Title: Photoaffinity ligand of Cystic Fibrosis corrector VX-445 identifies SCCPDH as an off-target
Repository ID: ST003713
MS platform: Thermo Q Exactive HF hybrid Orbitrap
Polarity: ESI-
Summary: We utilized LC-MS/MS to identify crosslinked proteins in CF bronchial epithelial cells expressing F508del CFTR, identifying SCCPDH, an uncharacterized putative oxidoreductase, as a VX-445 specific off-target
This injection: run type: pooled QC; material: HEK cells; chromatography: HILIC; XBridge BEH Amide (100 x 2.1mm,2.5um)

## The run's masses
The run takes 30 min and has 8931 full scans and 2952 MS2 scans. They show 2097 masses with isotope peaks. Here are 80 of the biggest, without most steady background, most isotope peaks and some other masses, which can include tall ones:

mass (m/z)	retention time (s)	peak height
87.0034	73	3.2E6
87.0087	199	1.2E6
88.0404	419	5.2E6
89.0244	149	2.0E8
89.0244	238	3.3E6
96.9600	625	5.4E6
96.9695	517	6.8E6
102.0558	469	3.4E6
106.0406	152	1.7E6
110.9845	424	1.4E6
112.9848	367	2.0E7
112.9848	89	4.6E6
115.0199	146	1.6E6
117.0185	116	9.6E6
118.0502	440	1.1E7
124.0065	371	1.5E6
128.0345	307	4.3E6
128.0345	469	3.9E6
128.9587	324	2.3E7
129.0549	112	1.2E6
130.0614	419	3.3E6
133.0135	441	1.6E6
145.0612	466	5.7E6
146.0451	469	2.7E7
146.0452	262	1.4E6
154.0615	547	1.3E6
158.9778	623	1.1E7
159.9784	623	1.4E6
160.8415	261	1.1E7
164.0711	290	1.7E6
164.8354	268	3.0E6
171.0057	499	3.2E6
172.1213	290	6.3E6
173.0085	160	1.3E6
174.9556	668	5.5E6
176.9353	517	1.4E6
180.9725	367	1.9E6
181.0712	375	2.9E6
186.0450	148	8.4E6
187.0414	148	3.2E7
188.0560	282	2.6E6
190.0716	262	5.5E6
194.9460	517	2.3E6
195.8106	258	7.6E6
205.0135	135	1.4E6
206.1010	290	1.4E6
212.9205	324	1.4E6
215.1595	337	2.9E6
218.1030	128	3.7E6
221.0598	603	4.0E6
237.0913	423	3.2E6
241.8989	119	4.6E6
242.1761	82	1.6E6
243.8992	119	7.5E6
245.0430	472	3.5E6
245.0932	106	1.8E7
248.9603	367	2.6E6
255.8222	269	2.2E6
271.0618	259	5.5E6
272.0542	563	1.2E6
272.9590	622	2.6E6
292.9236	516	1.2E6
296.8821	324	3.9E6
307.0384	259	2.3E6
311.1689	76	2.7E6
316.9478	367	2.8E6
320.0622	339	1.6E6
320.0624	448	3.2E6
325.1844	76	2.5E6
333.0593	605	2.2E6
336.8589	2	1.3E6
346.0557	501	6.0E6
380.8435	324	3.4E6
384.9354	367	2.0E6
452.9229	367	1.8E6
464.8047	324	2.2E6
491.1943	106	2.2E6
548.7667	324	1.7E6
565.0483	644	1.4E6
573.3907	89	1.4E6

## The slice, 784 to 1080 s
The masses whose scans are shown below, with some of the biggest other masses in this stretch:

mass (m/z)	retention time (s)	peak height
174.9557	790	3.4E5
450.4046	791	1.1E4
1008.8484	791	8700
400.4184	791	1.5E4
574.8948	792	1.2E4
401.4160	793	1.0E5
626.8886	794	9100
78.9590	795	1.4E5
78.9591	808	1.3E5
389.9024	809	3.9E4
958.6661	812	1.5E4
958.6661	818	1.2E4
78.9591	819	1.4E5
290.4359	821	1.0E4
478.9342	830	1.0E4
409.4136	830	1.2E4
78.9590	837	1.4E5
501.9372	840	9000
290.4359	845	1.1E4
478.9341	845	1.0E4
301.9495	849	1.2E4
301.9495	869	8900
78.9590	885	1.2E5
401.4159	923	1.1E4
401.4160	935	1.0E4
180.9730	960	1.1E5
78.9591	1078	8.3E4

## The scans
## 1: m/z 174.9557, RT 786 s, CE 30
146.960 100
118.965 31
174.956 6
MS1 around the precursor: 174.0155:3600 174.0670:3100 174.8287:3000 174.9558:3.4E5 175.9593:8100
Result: Likely calcium adduct ion: CaC3H3O6-. A better scan would help confirm this. Confidence 0.87.

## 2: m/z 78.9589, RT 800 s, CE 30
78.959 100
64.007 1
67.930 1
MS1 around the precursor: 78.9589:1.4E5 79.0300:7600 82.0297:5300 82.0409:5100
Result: Tentative composition CClO2-. A better scan would help confirm this.

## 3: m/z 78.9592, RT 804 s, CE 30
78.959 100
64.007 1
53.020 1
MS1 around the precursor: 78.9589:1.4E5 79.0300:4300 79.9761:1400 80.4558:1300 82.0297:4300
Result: Tentative composition CClO2-. A better scan would help confirm this.

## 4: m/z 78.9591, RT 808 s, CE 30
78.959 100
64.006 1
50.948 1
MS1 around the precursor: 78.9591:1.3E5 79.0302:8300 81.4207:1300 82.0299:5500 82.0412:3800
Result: Tentative composition CClO2-. A better scan would help confirm this.

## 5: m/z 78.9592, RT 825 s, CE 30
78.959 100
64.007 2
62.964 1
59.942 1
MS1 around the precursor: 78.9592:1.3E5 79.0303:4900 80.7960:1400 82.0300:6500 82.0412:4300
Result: Tentative composition CClO2-.

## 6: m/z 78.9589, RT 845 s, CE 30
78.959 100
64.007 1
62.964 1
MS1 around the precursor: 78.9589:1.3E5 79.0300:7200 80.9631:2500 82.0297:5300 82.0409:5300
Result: Tentative composition CClO2-. A better scan would help confirm this.

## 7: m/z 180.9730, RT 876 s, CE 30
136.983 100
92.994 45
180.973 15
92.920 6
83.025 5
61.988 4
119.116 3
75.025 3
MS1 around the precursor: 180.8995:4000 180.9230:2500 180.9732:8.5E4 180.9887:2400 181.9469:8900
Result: Likely inorganic or metal-containing ion. Confidence 0.80.

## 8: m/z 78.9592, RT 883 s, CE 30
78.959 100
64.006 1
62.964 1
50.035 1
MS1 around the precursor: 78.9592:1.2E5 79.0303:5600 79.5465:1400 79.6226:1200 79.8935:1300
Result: Tentative composition CClO2-.

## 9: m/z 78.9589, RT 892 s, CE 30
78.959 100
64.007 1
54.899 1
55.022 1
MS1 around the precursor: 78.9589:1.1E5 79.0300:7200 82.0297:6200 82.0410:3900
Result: Tentative composition CClO2-. A better scan would help confirm this.

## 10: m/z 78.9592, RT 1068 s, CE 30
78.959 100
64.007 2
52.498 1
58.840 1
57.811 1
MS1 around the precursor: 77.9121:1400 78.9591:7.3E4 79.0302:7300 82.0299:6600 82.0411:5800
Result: Tentative composition CClO2-. A better scan would help confirm this.

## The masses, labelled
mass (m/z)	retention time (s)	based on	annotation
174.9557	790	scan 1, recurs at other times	probably a calcium adduct ion (perhaps background, or a peak's tail)
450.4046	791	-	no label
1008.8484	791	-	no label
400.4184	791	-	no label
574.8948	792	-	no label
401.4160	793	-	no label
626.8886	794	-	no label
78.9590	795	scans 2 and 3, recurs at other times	tentatively CClO2- (perhaps background, or a peak's tail)
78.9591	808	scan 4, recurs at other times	tentatively CClO2- (perhaps background, or a peak's tail)
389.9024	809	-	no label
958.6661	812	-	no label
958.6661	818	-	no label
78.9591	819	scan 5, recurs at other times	tentatively CClO2- (perhaps background, or a peak's tail)
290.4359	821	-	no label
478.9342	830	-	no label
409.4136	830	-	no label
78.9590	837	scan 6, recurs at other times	tentatively CClO2- (perhaps background, or a peak's tail)
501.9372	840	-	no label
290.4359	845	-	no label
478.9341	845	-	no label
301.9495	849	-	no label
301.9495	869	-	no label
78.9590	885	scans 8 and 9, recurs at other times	tentatively CClO2- (perhaps background, or a peak's tail)
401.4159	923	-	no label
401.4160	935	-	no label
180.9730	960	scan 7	probably an inorganic or metal-containing ion
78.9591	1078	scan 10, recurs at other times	tentatively CClO2- (perhaps background, or a peak's tail)